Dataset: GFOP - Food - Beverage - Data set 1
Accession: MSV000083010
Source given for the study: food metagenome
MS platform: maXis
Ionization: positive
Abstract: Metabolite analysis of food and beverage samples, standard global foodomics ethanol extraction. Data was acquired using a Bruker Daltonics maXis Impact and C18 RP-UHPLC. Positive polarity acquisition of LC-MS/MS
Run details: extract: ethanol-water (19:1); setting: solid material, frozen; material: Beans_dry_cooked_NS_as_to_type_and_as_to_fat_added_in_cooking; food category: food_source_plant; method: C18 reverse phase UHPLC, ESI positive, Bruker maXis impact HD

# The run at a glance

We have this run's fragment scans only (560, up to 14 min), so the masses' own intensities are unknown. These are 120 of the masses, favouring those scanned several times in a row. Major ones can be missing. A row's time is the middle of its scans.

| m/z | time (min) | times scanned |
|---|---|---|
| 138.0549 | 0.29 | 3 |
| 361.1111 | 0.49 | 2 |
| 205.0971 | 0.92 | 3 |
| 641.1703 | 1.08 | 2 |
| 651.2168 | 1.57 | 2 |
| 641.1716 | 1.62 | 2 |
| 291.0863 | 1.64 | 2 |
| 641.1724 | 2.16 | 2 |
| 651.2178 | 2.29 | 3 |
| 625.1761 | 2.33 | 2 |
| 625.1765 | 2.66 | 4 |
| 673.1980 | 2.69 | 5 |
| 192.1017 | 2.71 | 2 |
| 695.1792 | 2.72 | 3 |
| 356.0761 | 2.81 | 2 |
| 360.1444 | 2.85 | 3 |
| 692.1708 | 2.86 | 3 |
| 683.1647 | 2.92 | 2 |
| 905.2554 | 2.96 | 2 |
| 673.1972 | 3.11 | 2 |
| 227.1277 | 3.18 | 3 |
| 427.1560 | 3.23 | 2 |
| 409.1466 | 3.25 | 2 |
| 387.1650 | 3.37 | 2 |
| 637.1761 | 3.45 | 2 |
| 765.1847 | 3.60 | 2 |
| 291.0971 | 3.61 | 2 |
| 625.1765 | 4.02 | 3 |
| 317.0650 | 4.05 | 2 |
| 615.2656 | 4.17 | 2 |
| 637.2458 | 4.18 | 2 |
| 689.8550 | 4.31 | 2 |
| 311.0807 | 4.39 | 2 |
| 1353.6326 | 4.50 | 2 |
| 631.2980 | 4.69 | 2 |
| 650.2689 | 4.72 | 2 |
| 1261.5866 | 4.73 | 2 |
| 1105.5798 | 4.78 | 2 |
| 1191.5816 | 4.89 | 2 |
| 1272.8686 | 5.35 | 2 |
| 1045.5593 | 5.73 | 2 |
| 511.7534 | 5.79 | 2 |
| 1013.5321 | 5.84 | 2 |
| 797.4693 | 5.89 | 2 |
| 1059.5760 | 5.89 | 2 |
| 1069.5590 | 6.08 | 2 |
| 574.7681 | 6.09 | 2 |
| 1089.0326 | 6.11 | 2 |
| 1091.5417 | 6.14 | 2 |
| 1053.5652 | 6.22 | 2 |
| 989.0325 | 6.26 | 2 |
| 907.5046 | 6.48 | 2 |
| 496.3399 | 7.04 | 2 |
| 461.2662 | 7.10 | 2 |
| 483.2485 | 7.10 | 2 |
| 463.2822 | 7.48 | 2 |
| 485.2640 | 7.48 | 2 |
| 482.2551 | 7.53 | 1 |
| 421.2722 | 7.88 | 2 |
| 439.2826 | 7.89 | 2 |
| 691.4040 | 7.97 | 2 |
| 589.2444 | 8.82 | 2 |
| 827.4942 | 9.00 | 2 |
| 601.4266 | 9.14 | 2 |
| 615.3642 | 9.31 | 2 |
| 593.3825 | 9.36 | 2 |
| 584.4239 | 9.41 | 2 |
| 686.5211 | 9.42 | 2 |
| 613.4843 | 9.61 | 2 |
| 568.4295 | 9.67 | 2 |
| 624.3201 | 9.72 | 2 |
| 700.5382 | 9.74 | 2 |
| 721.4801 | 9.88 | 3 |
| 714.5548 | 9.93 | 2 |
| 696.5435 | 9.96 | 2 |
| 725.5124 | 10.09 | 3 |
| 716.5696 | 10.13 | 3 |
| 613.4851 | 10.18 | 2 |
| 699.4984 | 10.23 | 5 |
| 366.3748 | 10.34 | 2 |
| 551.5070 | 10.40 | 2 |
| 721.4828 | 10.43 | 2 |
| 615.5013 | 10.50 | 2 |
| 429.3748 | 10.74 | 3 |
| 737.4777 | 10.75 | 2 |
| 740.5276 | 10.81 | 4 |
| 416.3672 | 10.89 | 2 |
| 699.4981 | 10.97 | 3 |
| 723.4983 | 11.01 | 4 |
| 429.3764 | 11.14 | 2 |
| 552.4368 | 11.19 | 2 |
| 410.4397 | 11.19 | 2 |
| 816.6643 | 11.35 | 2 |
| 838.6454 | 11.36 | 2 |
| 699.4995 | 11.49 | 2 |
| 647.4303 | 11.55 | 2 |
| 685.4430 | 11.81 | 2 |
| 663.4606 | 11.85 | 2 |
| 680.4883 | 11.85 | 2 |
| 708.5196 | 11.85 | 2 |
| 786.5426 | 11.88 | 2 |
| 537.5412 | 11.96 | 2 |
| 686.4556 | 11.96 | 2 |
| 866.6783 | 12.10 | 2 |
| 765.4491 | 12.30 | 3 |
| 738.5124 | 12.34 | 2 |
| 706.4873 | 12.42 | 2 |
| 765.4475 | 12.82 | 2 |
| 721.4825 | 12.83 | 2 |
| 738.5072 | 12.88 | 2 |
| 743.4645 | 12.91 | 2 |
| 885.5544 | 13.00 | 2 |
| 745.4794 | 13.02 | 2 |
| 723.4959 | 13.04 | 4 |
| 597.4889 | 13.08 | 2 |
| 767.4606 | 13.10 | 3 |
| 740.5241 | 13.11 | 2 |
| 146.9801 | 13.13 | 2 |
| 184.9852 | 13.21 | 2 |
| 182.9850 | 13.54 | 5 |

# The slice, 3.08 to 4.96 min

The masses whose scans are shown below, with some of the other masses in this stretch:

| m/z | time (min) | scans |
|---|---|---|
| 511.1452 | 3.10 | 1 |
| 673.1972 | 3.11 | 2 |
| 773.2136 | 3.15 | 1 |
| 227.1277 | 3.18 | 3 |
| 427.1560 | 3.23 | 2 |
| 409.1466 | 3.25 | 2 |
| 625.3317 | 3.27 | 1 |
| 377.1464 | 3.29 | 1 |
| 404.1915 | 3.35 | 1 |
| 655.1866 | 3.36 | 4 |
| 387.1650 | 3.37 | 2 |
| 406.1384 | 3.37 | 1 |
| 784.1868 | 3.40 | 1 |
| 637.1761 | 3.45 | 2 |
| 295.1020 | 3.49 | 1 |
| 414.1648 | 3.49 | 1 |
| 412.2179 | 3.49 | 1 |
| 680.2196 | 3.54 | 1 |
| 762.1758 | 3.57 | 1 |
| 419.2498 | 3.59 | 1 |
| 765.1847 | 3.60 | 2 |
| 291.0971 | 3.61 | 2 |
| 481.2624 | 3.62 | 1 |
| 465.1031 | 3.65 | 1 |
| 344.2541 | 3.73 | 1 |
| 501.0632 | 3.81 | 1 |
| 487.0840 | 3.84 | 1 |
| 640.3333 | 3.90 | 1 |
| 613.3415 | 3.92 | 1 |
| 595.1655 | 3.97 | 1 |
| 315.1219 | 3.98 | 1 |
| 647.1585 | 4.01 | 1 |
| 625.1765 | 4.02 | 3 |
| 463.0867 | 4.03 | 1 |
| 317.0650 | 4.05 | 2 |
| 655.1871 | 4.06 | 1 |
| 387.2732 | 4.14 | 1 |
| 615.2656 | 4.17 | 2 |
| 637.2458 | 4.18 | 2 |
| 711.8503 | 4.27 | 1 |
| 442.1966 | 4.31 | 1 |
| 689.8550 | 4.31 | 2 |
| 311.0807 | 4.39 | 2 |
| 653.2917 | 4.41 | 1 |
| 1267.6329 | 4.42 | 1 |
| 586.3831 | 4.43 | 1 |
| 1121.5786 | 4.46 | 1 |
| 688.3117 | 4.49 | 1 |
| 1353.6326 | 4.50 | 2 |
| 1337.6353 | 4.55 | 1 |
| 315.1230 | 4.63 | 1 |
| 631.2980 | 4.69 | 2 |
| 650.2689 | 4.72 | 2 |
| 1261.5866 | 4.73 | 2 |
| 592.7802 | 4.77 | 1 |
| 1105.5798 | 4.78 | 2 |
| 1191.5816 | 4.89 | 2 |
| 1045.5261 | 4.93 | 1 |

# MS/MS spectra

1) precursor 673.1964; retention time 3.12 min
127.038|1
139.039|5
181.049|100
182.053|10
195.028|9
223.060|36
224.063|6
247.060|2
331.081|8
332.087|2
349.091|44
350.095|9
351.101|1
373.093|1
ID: Ion formula C29H37O18+; adduct and structure open.
Annotated peaks: 139.039: C7H7O3+; 181.049: C9H9O4+; 195.028: C9H7O5+; 223.060: C11H11O5+; 331.081: C17H15O7+; 349.091: C17H17O8+

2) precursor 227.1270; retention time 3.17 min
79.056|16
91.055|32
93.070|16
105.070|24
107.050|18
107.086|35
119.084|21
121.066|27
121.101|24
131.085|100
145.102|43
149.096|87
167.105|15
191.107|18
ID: Level 2: 12-hydroxyjasmonic acid | C12H18O4 | [M+H]+ | O=C(O)CC1CCC(=O)C1CC=CCCO Isomers are not excluded. (Fatty Acyls).
Annotated peaks: 91.055: C7H7+ (loss of C5H12O4); 93.070: C7H9+ (loss of C5H10O4); 105.070: C8H9+ (loss of C4H10O4); 107.050: C7H7O+ (loss of C5H12O3); 107.086: C8H11+ (loss of C4H8O4); 119.084: C9H11+ (loss of C3H8O4); 121.066: C8H9O+ (loss of C4H10O3); 121.101: C9H13+ (loss of C3H6O4); 131.085: C10H11+; 145.102: C11H13+; 149.096: C10H13O+ (loss of C2H6O3); 191.107: C12H15O2+ (loss of 2 H2O)

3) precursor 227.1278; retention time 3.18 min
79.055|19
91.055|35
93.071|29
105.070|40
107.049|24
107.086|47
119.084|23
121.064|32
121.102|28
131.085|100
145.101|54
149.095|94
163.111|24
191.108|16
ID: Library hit: 12-hydroxyjasmonic acid; C12H18O4; [M+H]+; O=C(O)CC1CCC(=O)C1CC=CCCO. Regioisomers cannot be ruled out by MS2. (Lipids and lipid-like molecules > Fatty Acyls).
Annotated peaks: 79.055: C6H7+ (loss of C6H12O4); 91.055: C7H7+ (loss of C5H12O4); 93.071: C7H9+ (loss of C5H10O4); 105.070: C8H9+ (loss of C4H10O4); 107.049: C7H7O+ (loss of C5H12O3); 107.086: C8H11+ (loss of C4H8O4); 119.084: C9H11+ (loss of C3H8O4); 121.064: C8H9O+ (loss of C4H10O3); 121.102: C9H13+ (loss of C3H6O4); 131.085: C10H11+; 145.101: C11H13+; 149.095: C10H13O+ (loss of C2H6O3); 163.111: C11H15O+ (loss of CH2O2 + H2O); 191.108: C12H15O2+ (loss of 2 H2O)

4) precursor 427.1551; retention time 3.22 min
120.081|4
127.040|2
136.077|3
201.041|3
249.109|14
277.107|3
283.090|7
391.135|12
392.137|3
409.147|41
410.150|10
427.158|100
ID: C18H28NaO10+; most likely C18H28O10 as [M+Na]+. No structure assigned.
Annotated peaks: 127.040: C6H7O3+; 201.041: C8H9O6+; 249.109: C12H18NaO4+ (loss of C6H10O6); 277.107: C15H17O5+; 409.147: C18H26NaO9+ (loss of H2O); 427.158: precursor

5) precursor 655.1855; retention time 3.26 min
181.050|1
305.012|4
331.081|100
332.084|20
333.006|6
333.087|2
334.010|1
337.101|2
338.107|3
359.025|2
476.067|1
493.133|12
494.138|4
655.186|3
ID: Ion formula C29H35O17+; adduct and structure open.
Annotated peaks: 331.081: C17H15O7+; 493.133: C23H25O12+ (loss of C6H10O5); 655.186: precursor

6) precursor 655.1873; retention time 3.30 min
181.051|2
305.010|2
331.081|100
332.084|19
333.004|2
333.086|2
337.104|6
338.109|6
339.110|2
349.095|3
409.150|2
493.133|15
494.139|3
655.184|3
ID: Ion formula C29H35O17+; adduct and structure open.
Annotated peaks: 331.081: C17H15O7+; 493.133: C23H25O12+ (loss of C6H10O5); 655.184: precursor

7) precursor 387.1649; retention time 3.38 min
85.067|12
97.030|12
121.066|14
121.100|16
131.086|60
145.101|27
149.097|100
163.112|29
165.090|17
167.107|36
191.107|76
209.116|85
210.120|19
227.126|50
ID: C18H27O9+; most likely C18H26O9 as [M+H]+. No structure assigned. Class: Fatty Acyls.
Ranked candidates for C18H26O9 [M+H]+: O=C(O)CC1CCC(=O)C1CC=CCCOC1OC(CO)C(O)C(=O)C1O (in silico) (0.18); not listed (0.82)
Annotated peaks: 121.100: C9H13+; 131.086: C10H11+; 145.101: C11H13+; 149.097: C10H13O+; 163.112: C11H15O+; 165.090: C10H13O2+; 167.107: C10H15O2+; 191.107: C12H15O2+ (loss of C6H12O7); 209.116: C12H17O3+ (loss of C6H10O6); 227.126: C12H19O4+ (loss of C6H8O5)

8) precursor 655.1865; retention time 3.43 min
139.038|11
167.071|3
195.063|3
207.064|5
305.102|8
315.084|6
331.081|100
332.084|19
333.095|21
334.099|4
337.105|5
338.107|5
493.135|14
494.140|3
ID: Ion formula C29H35O17+; adduct and structure open.
Annotated peaks: 139.038: C7H7O3+; 207.064: C11H11O4+; 305.102: C16H17O6+; 315.084: C17H15O6+; 331.081: C17H15O7+; 333.095: C17H17O7+; 337.105: C20H17O5+; 493.135: C23H25O12+ (loss of C6H10O5)

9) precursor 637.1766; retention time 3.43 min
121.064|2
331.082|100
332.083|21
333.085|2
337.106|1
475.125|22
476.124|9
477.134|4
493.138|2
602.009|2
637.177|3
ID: Ion formula C29H33O16+; adduct and structure open.
Ranked candidates: viscumneoside IV, COc1cc(O)c2c(=O)c(OC3OC(COC(=O)CC(C)(O)CC(=O)O)C(O)C(O)C3O)c(-c3ccc(O)c(OC)c3)oc2c1 as [M+H]+ (0.12); COc1cc(-c2[o+]c3cc(O)cc(O)c3cc2OC2OC(COC(=O)CC(C)(O)CC(=O)O)C(O)C(O)C2O)cc(OC)c1O as [M]+ (0.05); not listed (0.83)
Annotated peaks: 331.082: C17H15O7+; 475.125: C23H23O11+ (loss of C6H10O5); 637.177: precursor

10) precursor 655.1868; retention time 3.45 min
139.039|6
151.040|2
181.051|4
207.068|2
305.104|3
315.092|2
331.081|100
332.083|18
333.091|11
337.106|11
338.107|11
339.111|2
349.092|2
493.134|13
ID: Ion formula C29H35O17+; adduct and structure open.
Annotated peaks: 139.039: C7H7O3+; 331.081: C17H15O7+; 333.091: C24H13O2+; 337.106: C20H17O5+; 338.107: C27H14+•; 493.134: C23H25O12+ (loss of C6H10O5)

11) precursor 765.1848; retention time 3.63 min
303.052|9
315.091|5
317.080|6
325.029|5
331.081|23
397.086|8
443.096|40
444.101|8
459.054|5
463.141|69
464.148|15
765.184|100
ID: C32H38NaO20+; most likely C32H38O20 as [M+Na]+. No structure assigned. Class: Flavonoids.
Ranked candidates for C32H38O20 [M+Na]+: CC1OC(OCC2OC(Oc3c(-c4ccc(O)c(O)c4)oc4cc(O)cc(O)c4c3=O)C(OC3OCC(O)(CO)C3O)C(O)C2O)C(O)C(O)C1O (0.14); Saluenin, CC1OC(OCC2OC(Oc3c(-c4ccc(O)c(O)c4)oc4cc(O)cc(O)c4c3=O)C(O)C(O)C2O)C(OC2OCC(O)C(O)C2O)C(O)C1O (0.08); camellianoside, CC1OC(OCC2OC(Oc3c(-c4ccc(O)c(O)c4)oc4cc(O)cc(O)c4c3=O)C(O)C(O)C2O)C(O)C(OC2OCC(O)C(O)C2O)C1O (0.06); CC1OC(OCC2OC(Oc3c(-c4ccc(O)c(O)c4)oc4cc(O)cc(O)c4c3=O)C(O)C(OC3OCC(O)(CO)C3O)C2O)C(O)C(O)C1O (0.06); Helicianeoide B, CC1OC(Oc2c(-c3ccc(O)c(O)c3)oc3cc(O)cc(O)c3c2=O)C(OC2OC(COC3OCC(O)C(O)C3O)C(O)C(O)C2O)C(O)C1O (0.06); not listed (0.60)
Annotated peaks: 303.052: C15H11O7+; 315.091: C10H19O11+; 765.184: precursor

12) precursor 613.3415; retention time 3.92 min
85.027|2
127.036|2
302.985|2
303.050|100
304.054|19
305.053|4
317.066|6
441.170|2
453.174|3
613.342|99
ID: Tentative composition C26H54NaO14+. Another ion of the same compound would help confirm this.

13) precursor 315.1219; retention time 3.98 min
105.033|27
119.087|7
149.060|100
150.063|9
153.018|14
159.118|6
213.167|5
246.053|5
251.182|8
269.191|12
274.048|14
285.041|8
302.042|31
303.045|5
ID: [M+H]+ of C18H18O5; best candidate, uncertain: Diethylene glycol dibenzoate, O=C(OCCOCCOC(=O)c1ccccc1)c1ccccc1.
Ranked candidates for C18H18O5 [M+H]+: Diethylene glycol dibenzoate, O=C(OCCOCCOC(=O)c1ccccc1)c1ccccc1 (0.51); not listed (0.49)
Annotated peaks: 105.033: C7H5O+; 149.060: C9H9O2+ (loss of C9H10O3); 153.018: C7H5O4+ (loss of C11H14O); 159.118: C12H15+ (loss of C6H4O5)

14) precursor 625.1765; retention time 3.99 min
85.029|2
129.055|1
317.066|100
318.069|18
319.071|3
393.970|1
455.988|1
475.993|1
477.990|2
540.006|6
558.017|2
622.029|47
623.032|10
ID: Ion formula C28H33O16+; adduct and structure open. Class: Flavonoids.
Annotated peaks: 317.066: C16H13O7+

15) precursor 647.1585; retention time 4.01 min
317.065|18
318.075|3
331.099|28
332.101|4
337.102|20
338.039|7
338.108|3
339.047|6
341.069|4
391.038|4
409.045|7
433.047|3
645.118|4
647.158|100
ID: C28H32NaO16+; most likely C28H32O16 as [M+Na]+. No structure assigned. Class: Flavonoids.
Ranked candidates for C28H32O16 [M+Na]+: Isorhamnetin 3-O-neohesperidoside, COc1cc(-c2oc3cc(O)cc(O)c3c(=O)c2OC2OC(CO)C(O)C(O)C2OC2OC(C)C(O)C(O)C2O)ccc1O (0.06); 7-O-Methylrutin, COc1cc(O)c2c(=O)c(OC3OC(COC4OC(C)C(O)C(O)C4O)C(O)C(O)C3O)c(-c3ccc(O)c(O)c3)oc2c1 (0.04); not listed (0.90)
Annotated peaks: 318.075: C16H14O7+•; 331.099: C12H20NaO9+; 338.039: C16H11NaO7+•; 341.069: C9H18NaO12+; 391.038: C10H15O16+; 647.158: precursor

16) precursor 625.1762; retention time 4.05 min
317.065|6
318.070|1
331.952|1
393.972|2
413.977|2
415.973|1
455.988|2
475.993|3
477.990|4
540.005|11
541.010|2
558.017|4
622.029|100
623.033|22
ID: Elutes with scan 15, and together they fit one molecule, C28H32O16, as [M+Na]+ there and [M+H]+ here. That would make the ion C28H33O16+.

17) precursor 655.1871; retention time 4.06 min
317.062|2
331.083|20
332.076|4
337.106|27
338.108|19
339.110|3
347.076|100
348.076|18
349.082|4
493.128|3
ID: Ion formula C29H35O17+; adduct and structure open. Class: Flavonoids.
Annotated peaks: 331.083: C17H15O7+; 337.106: C20H17O5+; 338.108: C27H14+•; 347.076: C17H15O8+

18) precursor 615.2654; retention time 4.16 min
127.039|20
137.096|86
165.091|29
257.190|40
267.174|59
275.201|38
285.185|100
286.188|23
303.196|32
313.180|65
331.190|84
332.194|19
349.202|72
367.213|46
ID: C29H43O14+; most likely C29H42O14 as [M+H]+. No structure assigned.
Annotated peaks: 127.039: C6H7O3+; 137.096: C9H13O+; 165.091: C10H13O2+; 257.190: C18H25O+; 267.174: C19H23O+; 275.201: C18H27O2+; 285.185: C19H25O2+; 303.196: C19H27O3+; 313.180: C20H25O3+; 331.190: C20H27O4+; 349.202: C20H29O5+; 367.213: C20H31O6+

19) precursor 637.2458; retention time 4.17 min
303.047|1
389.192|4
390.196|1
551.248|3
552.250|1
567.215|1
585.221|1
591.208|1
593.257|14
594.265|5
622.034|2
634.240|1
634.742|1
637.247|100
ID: Elutes with scan 18, and the two masses fit one molecule, C29H42O14, as [M+H]+ there and [M+Na]+ here. The ion is then C29H42NaO14+.
Annotated peaks: 303.047: C13H12NaO7+; 389.192: C20H30NaO6+; 585.221: C27H37O14+ (loss of C2H5Na); 591.208: C27H36NaO13+ (loss of C2H6O); 593.257: C28H42NaO12+ (loss of CO2); 637.247: precursor

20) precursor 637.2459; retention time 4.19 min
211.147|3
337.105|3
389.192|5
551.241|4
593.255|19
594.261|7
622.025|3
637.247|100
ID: Comes out with scan 18, and together they fit one molecule, C29H42O14, as [M+H]+ there and [M+Na]+ here. That would make the ion C29H42NaO14+.
Annotated peaks: 389.192: C20H30NaO6+; 593.255: C28H42NaO12+ (loss of CO2); 637.247: precursor

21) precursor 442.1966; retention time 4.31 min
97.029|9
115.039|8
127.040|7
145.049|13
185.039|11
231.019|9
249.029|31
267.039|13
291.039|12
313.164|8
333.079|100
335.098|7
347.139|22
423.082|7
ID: Tentative composition C23H28N3O6+. A better scan would help confirm this. Some main peaks are unassigned, so the spectrum may be mixed.

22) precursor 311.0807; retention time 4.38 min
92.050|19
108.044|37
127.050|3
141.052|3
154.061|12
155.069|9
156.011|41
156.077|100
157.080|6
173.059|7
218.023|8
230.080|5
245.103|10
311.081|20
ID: [M+H]+ of C12H14N4O4S, probably Sulfadimethoxine, COc1cc(NS(=O)(=O)c2ccc(N)cc2)nc(OC)n1. Class: Benzene and substituted derivatives.
Ranked candidates for C12H14N4O4S [M+H]+: Sulfadimethoxine, COc1cc(NS(=O)(=O)c2ccc(N)cc2)nc(OC)n1 (0.79); sulphamoprine, COc1cc(OC)nc(NS(=O)(=O)c2ccc(N)cc2)n1 (0.09); Sulfadoxine, COc1ncnc(NS(=O)(=O)c2ccc(N)cc2)c1OC (0.05); not listed (0.07)
Annotated peaks: 92.050: C6H6N+ (piece *c1ccc(N)cc1); 108.044: C6H6NO+; 154.061: C6H8N3O2+ (piece *Nc1cc(OC)nc(OC)n1); 156.011: C6H6NO2S+ (piece *S(=O)(=O)c1ccc(N)cc1); 156.077: C6H10N3O2+ (piece *Nc1cc(OC)nc(OC)n1); 218.023: C6H8N3O4S+ (piece *S(=O)(=O)Nc1cc(OC)nc(OC)n1); 245.103: C12H13N4O2+ (loss of H2O2S); 311.081: precursor

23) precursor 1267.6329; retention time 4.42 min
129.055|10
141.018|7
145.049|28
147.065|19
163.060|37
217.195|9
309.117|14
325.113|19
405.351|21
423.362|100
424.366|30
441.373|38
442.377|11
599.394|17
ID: Tentatively CC1OC(OC2C(OC3C(OC4CCC5(C)C(CCC6(C)C5CC=C5C7CC(C)(C)CC(OC8OC(CO)C(O)C(O)C8OC8OC(CO)C(O)C(O)C8O)C7(C)CCC56C)C4(C)CO)OC(C(=O)O)C(O)C3O)OC(CO)C(O)C2O)C(O)C(O)C1O or a related isomer (C60H98O28, [M+H]+). Class: Prenol lipids.
Annotated peaks: 129.055: C6H9O3+; 141.018: C6H5O4+; 145.049: C6H9O4+; 147.065: C6H11O4+; 163.060: C6H11O5+; 217.195: C16H25+; 309.117: C12H21O9+; 325.113: C12H21O10+; 405.351: C30H45+; 423.362: C30H47O+; 441.373: C30H49O2+

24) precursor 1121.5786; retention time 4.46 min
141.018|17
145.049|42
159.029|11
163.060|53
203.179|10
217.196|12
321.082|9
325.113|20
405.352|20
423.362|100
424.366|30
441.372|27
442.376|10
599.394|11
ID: Tentatively Camellioside D, CC1(C)CCC2(CO)C(O)CC3(C)C(=CCC4C5(C)CCC(OC6OC(C(=O)O)C(O)C(OC7OC(CO)C(O)C(O)C7OC7OC(CO)C(O)C(O)C7O)C6OC6OC(CO)C(O)C(O)C6O)C(C)(C)C5CCC43C)C2C1 or a related isomer (C54H88O24, [M+H]+). Class: Prenol lipids.
Ranked candidates for C54H88O24 [M+H]+: Camellioside D, CC1(C)CCC2(CO)C(O)CC3(C)C(=CCC4C5(C)CCC(OC6OC(C(=O)O)C(O)C(OC7OC(CO)C(O)C(O)C7OC7OC(CO)C(O)C(O)C7O)C6OC6OC(CO)C(O)C(O)C6O)C(C)(C)C5CCC43C)C2C1 (0.07); CC1(C)CC(OC2OC(CO)C(O)C(O)C2O)C2(C)CCC3(C)C(=CCC4C5(C)CCC(OC6OC(C(=O)O)C(O)C(O)C6OC6OC(CO)C(O)C(O)C6OC6OC(CO)C(O)C(O)C6O)C(C)(CO)C5CCC43C)C2C1 (in silico) (0.03); not listed (0.90)
Annotated peaks: 141.018: C6H5O4+; 145.049: C6H9O4+; 159.029: C6H7O5+; 163.060: C6H11O5+; 203.179: C15H23+; 217.196: C16H25+; 321.082: C12H17O10+; 325.113: C12H21O10+; 405.352: C30H45+; 423.362: C30H47O+; 441.372: C30H49O2+

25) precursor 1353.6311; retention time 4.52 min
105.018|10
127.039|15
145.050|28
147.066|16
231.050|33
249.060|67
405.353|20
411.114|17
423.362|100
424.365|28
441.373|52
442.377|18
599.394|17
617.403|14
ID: Tentative composition C63H101O31+. Class: Prenol lipids.
Annotated peaks: 105.018: C3H5O4+; 127.039: C6H7O3+; 145.050: C6H9O4+; 147.066: C6H11O4+; 231.050: C9H11O7+; 249.060: C9H13O8+; 405.353: C30H45+; 423.362: C30H47O+; 441.373: C30H49O2+

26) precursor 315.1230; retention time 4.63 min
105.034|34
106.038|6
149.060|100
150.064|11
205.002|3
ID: [M+H]+ of C18H18O5; best candidate, uncertain: Diethylene glycol dibenzoate, O=C(OCCOCCOC(=O)c1ccccc1)c1ccccc1.
Ranked candidates for C18H18O5 [M+H]+: Diethylene glycol dibenzoate, O=C(OCCOCCOC(=O)c1ccccc1)c1ccccc1 (0.69); not listed (0.31)
Annotated peaks: 105.034: C7H5O+; 149.060: C9H9O2+ (loss of C9H10O3)

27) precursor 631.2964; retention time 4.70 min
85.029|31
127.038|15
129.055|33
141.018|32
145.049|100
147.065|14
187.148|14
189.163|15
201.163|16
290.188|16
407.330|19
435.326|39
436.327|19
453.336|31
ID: Low-mass fragments fit 85.029 C4H5O2+. No confident formula. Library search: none.

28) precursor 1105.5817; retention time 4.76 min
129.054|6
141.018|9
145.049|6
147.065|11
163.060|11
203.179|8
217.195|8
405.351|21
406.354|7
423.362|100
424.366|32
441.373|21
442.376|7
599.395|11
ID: C54H89O23+; most likely C54H88O23 as [M+H]+. No structure assigned. Class: Prenol lipids.
Ranked candidates for C54H88O23 [M+H]+: Primulic acid, CC1OC(OC2C(OC3CCC4(C)C(CCC5(C)C4CC=C4C6CC(C)(C)CCC6(CO)C(O)CC45C)C3(C)C)OC(C(=O)O)C(OC3OC(COC4OC(CO)C(O)C(O)C4O)C(O)C(O)C3O)C2O)C(O)C(O)C1O (0.09); CC1OC(OC2C(OC3OC(CO)C(O)C(O)C3OC3OC(CO)C(O)C(O)C3O)OC(C(=O)OC3CCC4(C)C(CCC5(C)C4CC=C4C6CC(C)(C)CCC6(CO)C(O)CC45C)C3(C)C)C(O)C2O)C(O)C(O)C1O (0.07); CC1OC(OC2C(OC3C(OC4C(OC5CCC6(C)C(CCC7(C)C6CC=C6C8CC(C)(C)CC(O)C8(C)CCC67C)C5(C)CO)OC(C(=O)O)C(O)C4O)OC(CO)C(O)C3O)OC(CO)C(O)C2O)C(O)C(O)C1O (0.05); Comploside II, CC1OC(OC2C(OC3C(OC4CCC5(C)C(CCC6(C)C5CC=C5C7CC(C)(C)CC(OC8OC(CO)C(O)C(O)C8O)C7(C)CCC56C)C4(C)CO)OC(C(=O)O)C(O)C3O)OC(CO)C(O)C2O)C(O)C(O)C1O (0.05); not listed (0.74)
Annotated peaks: 129.054: C6H9O3+; 141.018: C6H5O4+; 145.049: C6H9O4+; 147.065: C6H11O4+; 163.060: C6H11O5+; 203.179: C15H23+; 217.195: C16H25+; 405.351: C30H45+; 423.362: C30H47O+; 441.373: C30H49O2+

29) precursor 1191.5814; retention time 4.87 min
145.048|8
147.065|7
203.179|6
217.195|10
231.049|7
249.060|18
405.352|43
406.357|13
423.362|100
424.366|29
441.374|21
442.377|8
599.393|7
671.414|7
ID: Ion formula C57H91O26+; adduct and structure open. Class: Prenol lipids. A better scan would help confirm this.
Annotated peaks: 147.065: C6H11O4+; 203.179: C15H23+; 217.195: C16H25+; 231.049: C9H11O7+; 249.060: C9H13O8+; 405.352: C30H45+; 423.362: C30H47O+; 441.374: C30H49O2+

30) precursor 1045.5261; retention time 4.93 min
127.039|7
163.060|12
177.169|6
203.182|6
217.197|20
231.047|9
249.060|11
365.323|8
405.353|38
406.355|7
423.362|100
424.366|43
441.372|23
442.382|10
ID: C51H81O22+; most likely C51H80O22 as [M+H]+. No structure assigned. A better scan would help confirm this.
Annotated peaks: 127.039: C6H7O3+; 163.060: C6H11O5+; 217.197: C16H25+; 249.060: C9H13O8+; 405.353: C30H45+; 423.362: C30H47O+; 441.372: C30H49O2+

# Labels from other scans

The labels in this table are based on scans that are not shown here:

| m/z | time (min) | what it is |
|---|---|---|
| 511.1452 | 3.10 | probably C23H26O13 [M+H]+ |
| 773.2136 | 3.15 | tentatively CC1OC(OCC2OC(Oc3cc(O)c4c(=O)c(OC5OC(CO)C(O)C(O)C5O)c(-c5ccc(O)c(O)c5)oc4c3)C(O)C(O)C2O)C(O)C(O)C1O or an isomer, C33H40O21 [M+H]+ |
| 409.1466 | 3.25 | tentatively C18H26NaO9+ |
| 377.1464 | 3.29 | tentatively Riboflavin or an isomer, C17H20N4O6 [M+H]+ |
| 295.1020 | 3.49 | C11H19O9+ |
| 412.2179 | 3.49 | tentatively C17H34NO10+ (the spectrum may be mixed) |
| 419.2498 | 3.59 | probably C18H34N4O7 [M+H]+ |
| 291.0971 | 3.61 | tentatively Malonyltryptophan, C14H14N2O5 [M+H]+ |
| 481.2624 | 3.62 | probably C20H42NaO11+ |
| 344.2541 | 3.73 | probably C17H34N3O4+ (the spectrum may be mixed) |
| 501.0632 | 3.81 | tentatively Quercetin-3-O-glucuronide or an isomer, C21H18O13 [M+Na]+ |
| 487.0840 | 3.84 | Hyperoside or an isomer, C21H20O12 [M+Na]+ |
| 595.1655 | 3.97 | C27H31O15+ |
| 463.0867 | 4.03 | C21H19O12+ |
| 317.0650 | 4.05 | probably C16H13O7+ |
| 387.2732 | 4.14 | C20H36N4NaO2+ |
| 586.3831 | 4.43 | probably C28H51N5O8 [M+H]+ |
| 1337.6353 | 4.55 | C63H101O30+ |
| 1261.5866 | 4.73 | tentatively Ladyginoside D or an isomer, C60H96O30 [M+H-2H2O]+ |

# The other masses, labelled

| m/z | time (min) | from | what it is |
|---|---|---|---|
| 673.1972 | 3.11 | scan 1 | C29H37O18+ |
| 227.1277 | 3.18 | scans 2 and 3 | putatively 12-hydroxyjasmonic acid, C12H18O4 [M+H]+ |
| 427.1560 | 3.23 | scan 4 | probably C18H28O10 [M+Na]+ |
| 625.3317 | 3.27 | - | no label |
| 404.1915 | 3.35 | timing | probably [M+NH4]+ of the molecule that gives 387.1650 (C18H26O9) |
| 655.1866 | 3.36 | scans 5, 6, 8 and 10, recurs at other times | C29H35O17+ (perhaps background, or a peak's tail) |
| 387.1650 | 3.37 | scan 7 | probably C18H26O9 [M+H]+ |
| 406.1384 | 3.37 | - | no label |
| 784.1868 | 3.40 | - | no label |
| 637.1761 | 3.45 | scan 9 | C29H33O16+ |
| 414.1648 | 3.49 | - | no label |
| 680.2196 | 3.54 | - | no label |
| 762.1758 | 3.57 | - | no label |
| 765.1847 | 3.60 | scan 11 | probably C32H38O20 [M+Na]+ |
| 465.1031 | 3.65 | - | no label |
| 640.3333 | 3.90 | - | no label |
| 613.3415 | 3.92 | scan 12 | tentatively C26H54NaO14+ |
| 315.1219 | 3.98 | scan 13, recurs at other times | tentatively Diethylene glycol dibenzoate, C18H18O5 [M+H]+, usually a lab contaminant (perhaps background, or a peak's tail) |
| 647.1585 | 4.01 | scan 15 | probably C28H32O16 [M+Na]+ |
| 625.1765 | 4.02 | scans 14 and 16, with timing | probably [M+H]+ of the molecule that gives 647.1585 (C28H32O16) |
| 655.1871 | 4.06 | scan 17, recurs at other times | C29H35O17+ (perhaps background, or a peak's tail) |
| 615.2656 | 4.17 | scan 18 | probably C29H42O14 [M+H]+ |
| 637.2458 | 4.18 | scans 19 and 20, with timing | probably [M+Na]+ of the molecule that gives 615.2656 (C29H42O14) |
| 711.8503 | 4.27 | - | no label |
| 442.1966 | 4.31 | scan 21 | tentatively C23H28N3O6+ (the spectrum may be mixed) |
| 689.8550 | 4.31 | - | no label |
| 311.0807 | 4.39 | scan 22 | likely Sulfadimethoxine, C12H14N4O4S [M+H]+, often an added standard |
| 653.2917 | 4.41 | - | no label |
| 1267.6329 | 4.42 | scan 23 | tentatively CC1OC(OC2C(OC3C(OC4CCC5(C)C(CCC6(C)C5CC=C5C7CC(C)(C)CC(OC8OC(CO)C(O)C(O)C8OC8OC(CO)C(O)C(O)C8O)C7(C)CCC56C)C4(C)CO)OC(C(=O)O)C(O)C3O)OC(CO)C(O)C2O)C(O)C(O)C1O or an isomer, C60H98O28 [M+H]+ |
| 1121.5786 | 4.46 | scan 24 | tentatively Camellioside D or an isomer, C54H88O24 [M+H]+ |
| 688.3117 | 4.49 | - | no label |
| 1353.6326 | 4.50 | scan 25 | tentatively C63H101O31+ |
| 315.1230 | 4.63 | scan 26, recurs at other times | tentatively Diethylene glycol dibenzoate, C18H18O5 [M+H]+, usually a lab contaminant (perhaps background, or a peak's tail) |
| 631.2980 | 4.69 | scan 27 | no label |
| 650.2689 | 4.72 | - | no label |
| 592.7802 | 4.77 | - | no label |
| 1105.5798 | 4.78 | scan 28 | probably C54H88O23 [M+H]+ |
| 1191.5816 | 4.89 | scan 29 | probably C57H91O26+ |
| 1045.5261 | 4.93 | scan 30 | probably C51H80O22 [M+H]+ |

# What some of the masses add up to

- At 3.37 min, 2 masses probably come from one molecule, C18H26O9: 387.1650 [M+H]+ and 404.1915 [M+NH4]+.
- At 4.01 min, 2 masses probably come from one molecule, C28H32O16: 647.1585 [M+Na]+ and 625.1765 [M+H]+.
- At 4.17 min, 2 masses probably come from one molecule, C29H42O14: 615.2656 [M+H]+ and 637.2458 [M+Na]+.